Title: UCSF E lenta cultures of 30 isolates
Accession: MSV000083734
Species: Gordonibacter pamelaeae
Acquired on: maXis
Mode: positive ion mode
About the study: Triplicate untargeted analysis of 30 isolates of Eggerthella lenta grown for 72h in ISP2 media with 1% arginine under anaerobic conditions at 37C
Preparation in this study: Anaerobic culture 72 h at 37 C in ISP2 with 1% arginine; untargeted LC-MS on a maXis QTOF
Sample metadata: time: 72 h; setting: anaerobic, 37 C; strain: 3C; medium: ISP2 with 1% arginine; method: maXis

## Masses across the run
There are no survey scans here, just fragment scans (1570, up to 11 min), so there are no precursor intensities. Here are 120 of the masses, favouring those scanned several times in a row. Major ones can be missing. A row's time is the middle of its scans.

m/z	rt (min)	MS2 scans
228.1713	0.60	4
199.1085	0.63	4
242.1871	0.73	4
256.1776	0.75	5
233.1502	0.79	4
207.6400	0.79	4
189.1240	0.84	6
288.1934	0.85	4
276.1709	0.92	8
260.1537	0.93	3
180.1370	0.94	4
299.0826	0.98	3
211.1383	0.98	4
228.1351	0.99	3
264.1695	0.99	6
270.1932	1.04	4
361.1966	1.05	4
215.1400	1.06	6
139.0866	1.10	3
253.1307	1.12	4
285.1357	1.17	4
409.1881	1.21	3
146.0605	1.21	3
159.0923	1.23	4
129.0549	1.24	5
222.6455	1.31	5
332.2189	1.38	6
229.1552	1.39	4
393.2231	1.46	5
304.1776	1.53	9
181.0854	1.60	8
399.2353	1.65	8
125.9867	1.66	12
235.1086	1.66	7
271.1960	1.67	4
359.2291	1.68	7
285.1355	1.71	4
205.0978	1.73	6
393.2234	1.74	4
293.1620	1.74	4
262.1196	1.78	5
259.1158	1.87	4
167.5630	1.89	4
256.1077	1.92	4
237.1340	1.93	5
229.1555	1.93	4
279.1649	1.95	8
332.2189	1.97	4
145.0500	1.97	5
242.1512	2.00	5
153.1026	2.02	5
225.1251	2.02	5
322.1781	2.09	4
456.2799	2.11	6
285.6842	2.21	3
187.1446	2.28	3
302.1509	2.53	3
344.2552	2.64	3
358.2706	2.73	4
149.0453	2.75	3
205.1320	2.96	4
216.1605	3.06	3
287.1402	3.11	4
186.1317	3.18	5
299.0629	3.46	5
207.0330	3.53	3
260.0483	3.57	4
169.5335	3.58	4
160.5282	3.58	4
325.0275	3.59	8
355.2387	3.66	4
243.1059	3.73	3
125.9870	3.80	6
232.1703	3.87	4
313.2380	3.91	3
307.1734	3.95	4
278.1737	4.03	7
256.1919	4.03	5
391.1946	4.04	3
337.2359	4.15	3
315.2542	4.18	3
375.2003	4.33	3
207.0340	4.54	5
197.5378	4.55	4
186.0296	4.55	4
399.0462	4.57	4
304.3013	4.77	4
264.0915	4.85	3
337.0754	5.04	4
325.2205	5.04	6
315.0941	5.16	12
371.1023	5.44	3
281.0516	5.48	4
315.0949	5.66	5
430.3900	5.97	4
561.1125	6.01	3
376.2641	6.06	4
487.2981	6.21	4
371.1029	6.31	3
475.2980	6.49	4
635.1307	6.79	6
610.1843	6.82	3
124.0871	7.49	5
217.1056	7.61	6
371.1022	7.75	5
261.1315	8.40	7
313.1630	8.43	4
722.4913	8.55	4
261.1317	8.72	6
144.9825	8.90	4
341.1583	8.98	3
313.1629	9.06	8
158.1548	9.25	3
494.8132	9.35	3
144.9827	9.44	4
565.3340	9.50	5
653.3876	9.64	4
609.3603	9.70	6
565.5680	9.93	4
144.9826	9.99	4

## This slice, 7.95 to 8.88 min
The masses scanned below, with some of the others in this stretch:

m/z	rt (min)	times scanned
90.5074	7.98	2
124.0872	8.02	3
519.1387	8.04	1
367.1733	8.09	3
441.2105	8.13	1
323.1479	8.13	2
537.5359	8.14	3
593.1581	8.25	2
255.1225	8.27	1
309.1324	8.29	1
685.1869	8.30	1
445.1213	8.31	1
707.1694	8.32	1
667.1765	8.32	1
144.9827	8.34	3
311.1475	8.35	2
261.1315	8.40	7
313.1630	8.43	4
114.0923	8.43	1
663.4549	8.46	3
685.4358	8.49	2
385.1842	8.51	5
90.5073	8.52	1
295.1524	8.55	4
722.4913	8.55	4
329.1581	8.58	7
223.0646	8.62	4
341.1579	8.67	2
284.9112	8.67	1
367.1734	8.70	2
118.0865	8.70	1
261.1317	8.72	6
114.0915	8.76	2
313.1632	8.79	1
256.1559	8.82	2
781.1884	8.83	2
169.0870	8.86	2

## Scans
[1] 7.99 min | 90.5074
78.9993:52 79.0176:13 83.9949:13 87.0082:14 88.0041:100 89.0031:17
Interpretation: Unknown.

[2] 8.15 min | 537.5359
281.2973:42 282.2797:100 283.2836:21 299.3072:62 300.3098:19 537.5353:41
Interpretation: [M+H]+ of C34H68N2O2; a weak lead is N-[2-(hexadecanoylamino)ethyl]hexadecanamide, CCCCCCCCCCCCCCCC(=O)NCCNC(=O)CCCCCCCCCCCCCCC or something close to it. Class: Fatty Acyls.
Assigned peaks:
m/z 281.2973 C18H37N2+
m/z 282.2797 C18H36NO+
m/z 299.3072 C18H39N2O+
m/z 537.5353 C34H69N2O2+ precursor

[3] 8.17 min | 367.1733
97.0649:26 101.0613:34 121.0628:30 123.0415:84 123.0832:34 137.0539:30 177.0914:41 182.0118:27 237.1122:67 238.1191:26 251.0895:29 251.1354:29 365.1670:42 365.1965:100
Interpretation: Ion formula probably C17H28NaO7+. This spectrum alone may not be enough to confirm it.

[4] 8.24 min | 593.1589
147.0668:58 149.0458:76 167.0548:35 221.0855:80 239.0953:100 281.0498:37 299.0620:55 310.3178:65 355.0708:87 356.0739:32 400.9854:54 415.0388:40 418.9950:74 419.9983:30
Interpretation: Unknown.

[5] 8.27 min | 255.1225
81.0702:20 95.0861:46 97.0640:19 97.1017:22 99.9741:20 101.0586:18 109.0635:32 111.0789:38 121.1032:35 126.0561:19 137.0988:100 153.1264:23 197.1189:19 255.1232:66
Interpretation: Losses from the precursor: C6H10O4 to 109.0635. Fragments with one fitting formula: 97.1017 C7H13+, 95.0861 C7H11+, 81.0702 C6H9+.

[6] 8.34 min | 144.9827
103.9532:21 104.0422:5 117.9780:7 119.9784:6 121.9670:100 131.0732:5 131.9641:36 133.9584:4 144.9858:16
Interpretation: Likely inorganic or metal-containing ion.

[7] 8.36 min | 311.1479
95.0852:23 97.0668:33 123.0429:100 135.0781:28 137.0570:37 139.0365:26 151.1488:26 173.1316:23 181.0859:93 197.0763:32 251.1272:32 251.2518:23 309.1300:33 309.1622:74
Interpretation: Ion formula probably C14H24NaO6+. This scan alone may not settle the call.

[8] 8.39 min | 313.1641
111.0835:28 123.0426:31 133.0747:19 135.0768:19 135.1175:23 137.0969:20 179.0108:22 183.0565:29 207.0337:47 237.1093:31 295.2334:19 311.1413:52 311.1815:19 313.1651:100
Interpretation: Fragments with one fitting formula: 137.0969 C9H13O+, 135.1175 C10H15+.

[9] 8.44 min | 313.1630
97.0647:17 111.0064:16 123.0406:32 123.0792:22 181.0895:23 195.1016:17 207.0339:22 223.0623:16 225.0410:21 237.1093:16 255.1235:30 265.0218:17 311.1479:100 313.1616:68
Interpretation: Ion formula probably C14H26NaO6+. This spectrum alone may not be enough to confirm it.

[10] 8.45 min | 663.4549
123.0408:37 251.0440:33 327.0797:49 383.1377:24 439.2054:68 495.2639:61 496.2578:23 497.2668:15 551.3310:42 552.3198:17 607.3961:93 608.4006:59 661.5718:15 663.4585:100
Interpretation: [M+H]+ of C42H63O4P; a weak lead is Tris(2,4-di-tert-butylphenyl)phosphate, CC(C)(C)c1ccc(OP(=O)(Oc2ccc(C(C)(C)C)cc2C(C)(C)C)Oc2ccc(C(C)(C)C)cc2C(C)(C)C)c(C(C)(C)C)c1 or something close to it. Class: Organic phosphoric acids and derivatives.
Structure candidates for C42H63O4P [M+H]+, most likely first:
Tris(2,4-di-tert-butylphenyl)phosphate, CC(C)(C)c1ccc(OP(=O)(Oc2ccc(C(C)(C)C)cc2C(C)(C)C)Oc2ccc(C(C)(C)C)cc2C(C)(C)C)c(C(C)(C)C)c1: 0.21
tris(2,6-ditert-butylphenyl) phosphate, CC(C)(C)c1cccc(C(C)(C)C)c1OP(=O)(Oc1c(C(C)(C)C)cccc1C(C)(C)C)Oc1c(C(C)(C)C)cccc1C(C)(C)C: 0.05
none of these: 0.74
Assigned peaks:
m/z 439.2054 C26H32O4P+
m/z 495.2639 C30H40O4P+
m/z 551.3310 C34H48O4P+
m/z 607.3961 C38H56O4P+ (C4H8 lost)
m/z 608.4006 C38H57O4P+•
m/z 663.4585 C42H64O4P+ precursor

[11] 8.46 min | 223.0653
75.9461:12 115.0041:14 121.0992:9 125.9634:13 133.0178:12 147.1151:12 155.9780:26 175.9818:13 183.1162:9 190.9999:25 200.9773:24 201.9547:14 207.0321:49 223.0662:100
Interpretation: Ion formula probably C9H19S3+. This scan alone may not settle the call.

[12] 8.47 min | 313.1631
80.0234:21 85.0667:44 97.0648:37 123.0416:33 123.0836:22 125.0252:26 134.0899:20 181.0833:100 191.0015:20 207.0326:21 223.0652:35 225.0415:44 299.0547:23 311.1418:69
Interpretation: Fragments with one fitting formula: 80.0234 C3H2N3+.

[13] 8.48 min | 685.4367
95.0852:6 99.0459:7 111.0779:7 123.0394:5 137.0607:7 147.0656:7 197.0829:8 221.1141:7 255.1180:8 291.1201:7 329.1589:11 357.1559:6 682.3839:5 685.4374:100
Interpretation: Elutes with scan 10, and the two masses fit one molecule, C42H63O4P, as [M+H]+ there and [M+Na]+ here. That would make the ion C42H63NaO4P+.

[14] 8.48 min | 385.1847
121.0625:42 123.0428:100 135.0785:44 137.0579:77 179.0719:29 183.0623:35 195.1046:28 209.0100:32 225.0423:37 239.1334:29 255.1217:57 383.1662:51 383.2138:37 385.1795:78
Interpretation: Not annotated.

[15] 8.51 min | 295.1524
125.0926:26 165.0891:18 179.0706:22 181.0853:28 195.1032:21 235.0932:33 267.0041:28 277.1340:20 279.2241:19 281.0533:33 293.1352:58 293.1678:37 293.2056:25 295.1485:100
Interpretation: Unassigned.

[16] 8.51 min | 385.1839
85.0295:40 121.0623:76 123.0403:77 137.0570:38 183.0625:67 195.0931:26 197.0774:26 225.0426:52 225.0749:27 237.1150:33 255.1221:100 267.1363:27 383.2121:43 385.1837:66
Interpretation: Ion formula probably C19H29O8+. This scan alone may not settle the call. Much of the strong signal is not assigned to this ion.

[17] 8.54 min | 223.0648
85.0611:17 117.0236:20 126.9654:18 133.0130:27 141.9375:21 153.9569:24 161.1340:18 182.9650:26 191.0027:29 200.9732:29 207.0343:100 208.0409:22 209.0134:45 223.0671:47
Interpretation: Ion formula probably C9H19S3+. This scan alone may not settle the call. Much of the strong signal is not assigned to this ion.

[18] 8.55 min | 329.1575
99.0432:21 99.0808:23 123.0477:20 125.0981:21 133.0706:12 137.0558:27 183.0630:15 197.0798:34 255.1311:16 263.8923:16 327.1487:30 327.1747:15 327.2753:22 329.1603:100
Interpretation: No confident match or formula.

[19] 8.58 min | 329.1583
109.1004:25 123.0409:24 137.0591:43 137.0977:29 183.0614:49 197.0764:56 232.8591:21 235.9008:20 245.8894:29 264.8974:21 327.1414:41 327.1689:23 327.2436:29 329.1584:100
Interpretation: Ion formula probably C14H26NaO7+. This ion alone may not settle the call.

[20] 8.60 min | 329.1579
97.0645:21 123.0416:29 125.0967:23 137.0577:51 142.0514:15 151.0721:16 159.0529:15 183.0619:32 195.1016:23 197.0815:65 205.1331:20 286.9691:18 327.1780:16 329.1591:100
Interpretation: Ion formula probably C14H26NaO7+. This ion alone may not settle the call. Much of the strong signal is not assigned to this ion.

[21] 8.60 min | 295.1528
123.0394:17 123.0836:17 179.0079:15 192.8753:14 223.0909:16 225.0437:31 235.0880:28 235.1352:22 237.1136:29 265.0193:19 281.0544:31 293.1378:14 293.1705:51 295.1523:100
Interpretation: Ion formula probably C14H24NaO5+. This spectrum alone may not be enough to confirm it.

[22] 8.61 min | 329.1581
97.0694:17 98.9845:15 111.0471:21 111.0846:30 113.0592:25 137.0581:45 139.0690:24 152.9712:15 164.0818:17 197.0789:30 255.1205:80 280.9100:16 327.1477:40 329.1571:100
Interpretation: No confident match or formula.

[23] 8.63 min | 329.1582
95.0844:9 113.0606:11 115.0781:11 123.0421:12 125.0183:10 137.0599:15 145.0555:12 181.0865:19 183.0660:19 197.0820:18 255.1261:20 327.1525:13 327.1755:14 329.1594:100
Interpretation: Ion formula probably C14H26NaO7+. This ion alone may not settle the call.

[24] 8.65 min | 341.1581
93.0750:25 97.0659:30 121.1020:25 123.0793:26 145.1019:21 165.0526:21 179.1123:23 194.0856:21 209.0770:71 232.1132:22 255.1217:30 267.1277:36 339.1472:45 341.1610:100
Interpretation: Fragments with one fitting formula: 145.1019 C11H13+, 121.1020 C9H13+, 97.0659 C6H9O+.

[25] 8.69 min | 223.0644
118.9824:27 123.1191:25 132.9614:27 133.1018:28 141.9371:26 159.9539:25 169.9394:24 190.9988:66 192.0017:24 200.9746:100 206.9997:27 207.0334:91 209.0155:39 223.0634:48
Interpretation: Unknown.

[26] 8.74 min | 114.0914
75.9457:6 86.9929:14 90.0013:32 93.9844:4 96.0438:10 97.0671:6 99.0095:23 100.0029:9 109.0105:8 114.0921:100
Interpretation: Ion formula probably C6H12NO+.

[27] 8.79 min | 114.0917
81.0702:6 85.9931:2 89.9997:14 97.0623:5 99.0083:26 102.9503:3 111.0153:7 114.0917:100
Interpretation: Ion formula probably C6H12NO+.

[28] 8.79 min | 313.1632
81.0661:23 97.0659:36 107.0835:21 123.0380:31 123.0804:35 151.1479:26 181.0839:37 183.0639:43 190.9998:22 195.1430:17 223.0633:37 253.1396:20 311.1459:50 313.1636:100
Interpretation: Fragments with one fitting formula: 151.1479 C11H19+, 97.0659 C6H9O+.

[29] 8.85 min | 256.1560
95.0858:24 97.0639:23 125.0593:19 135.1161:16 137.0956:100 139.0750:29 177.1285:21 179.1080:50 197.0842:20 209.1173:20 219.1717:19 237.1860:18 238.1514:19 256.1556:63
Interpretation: Ion formula probably C13H22NO4+. This scan alone may not settle the call.
Assigned peaks:
m/z 95.0858 C7H11+
m/z 125.0593 C7H9O2+
m/z 135.1161 C10H15+
m/z 137.0956 C9H13O+
m/z 139.0750 C8H11O2+
m/z 177.1285 C12H17O+ (CH5NO3 lost)
m/z 179.1080 C11H15O2+ (C2H7NO2 lost)
m/z 209.1173 C12H17O3+ (CH5NO lost)
m/z 256.1556 C13H22NO4+ precursor

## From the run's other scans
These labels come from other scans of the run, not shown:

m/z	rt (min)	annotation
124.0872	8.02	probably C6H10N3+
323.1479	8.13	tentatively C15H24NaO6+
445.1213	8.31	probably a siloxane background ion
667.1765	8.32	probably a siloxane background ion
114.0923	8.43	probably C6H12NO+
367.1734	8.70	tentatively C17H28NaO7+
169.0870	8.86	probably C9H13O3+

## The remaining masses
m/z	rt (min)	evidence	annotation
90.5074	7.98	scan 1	unknown
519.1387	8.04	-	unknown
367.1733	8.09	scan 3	tentatively C17H28NaO7+
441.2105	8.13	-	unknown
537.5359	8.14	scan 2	tentatively N-[2-(hexadecanoylamino)ethyl]hexadecanamide or an isomer, C34H68N2O2 [M+H]+, usually a lab contaminant
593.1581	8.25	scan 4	unknown
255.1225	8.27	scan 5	unknown
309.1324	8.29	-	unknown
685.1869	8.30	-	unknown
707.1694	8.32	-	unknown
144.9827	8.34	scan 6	probably an inorganic or metal-containing ion
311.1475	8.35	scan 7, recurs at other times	tentatively C14H24NaO6+ (perhaps background, or a peak's tail)
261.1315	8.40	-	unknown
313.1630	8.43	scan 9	tentatively C14H26NaO6+
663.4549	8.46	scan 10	tentatively Tris(2,4-di-tert-butylphenyl)phosphate or an isomer, C42H63O4P [M+H]+, usually a lab contaminant
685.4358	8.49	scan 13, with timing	probably [M+Na]+ of the molecule that gives 663.4549 (tentatively Tris(2,4-di-tert-butylphenyl)phosphate or an isomer), usually a lab contaminant
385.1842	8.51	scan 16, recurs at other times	tentatively C19H29O8+ (the spectrum may be mixed) (perhaps background, or a peak's tail)
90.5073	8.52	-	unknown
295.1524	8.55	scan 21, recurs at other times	tentatively C14H24NaO5+ (perhaps background, or a peak's tail)
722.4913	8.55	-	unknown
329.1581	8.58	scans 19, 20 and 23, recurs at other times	tentatively C14H26NaO7+ (perhaps background, or a peak's tail)
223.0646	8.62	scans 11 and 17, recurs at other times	tentatively C9H19S3+ (perhaps background, or a peak's tail)
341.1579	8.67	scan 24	unknown
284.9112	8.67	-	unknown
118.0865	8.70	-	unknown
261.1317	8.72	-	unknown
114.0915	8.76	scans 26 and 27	tentatively C6H12NO+
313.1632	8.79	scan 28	unknown
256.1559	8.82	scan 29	tentatively C13H22NO4+
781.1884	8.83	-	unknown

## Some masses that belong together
- At 8.46 min, 2 masses probably come from one molecule, tentatively Tris(2,4-di-tert-butylphenyl)phosphate or an isomer (C42H63O4P), usually a lab contaminant: 663.4549 [M+H]+ and 685.4358 [M+Na]+.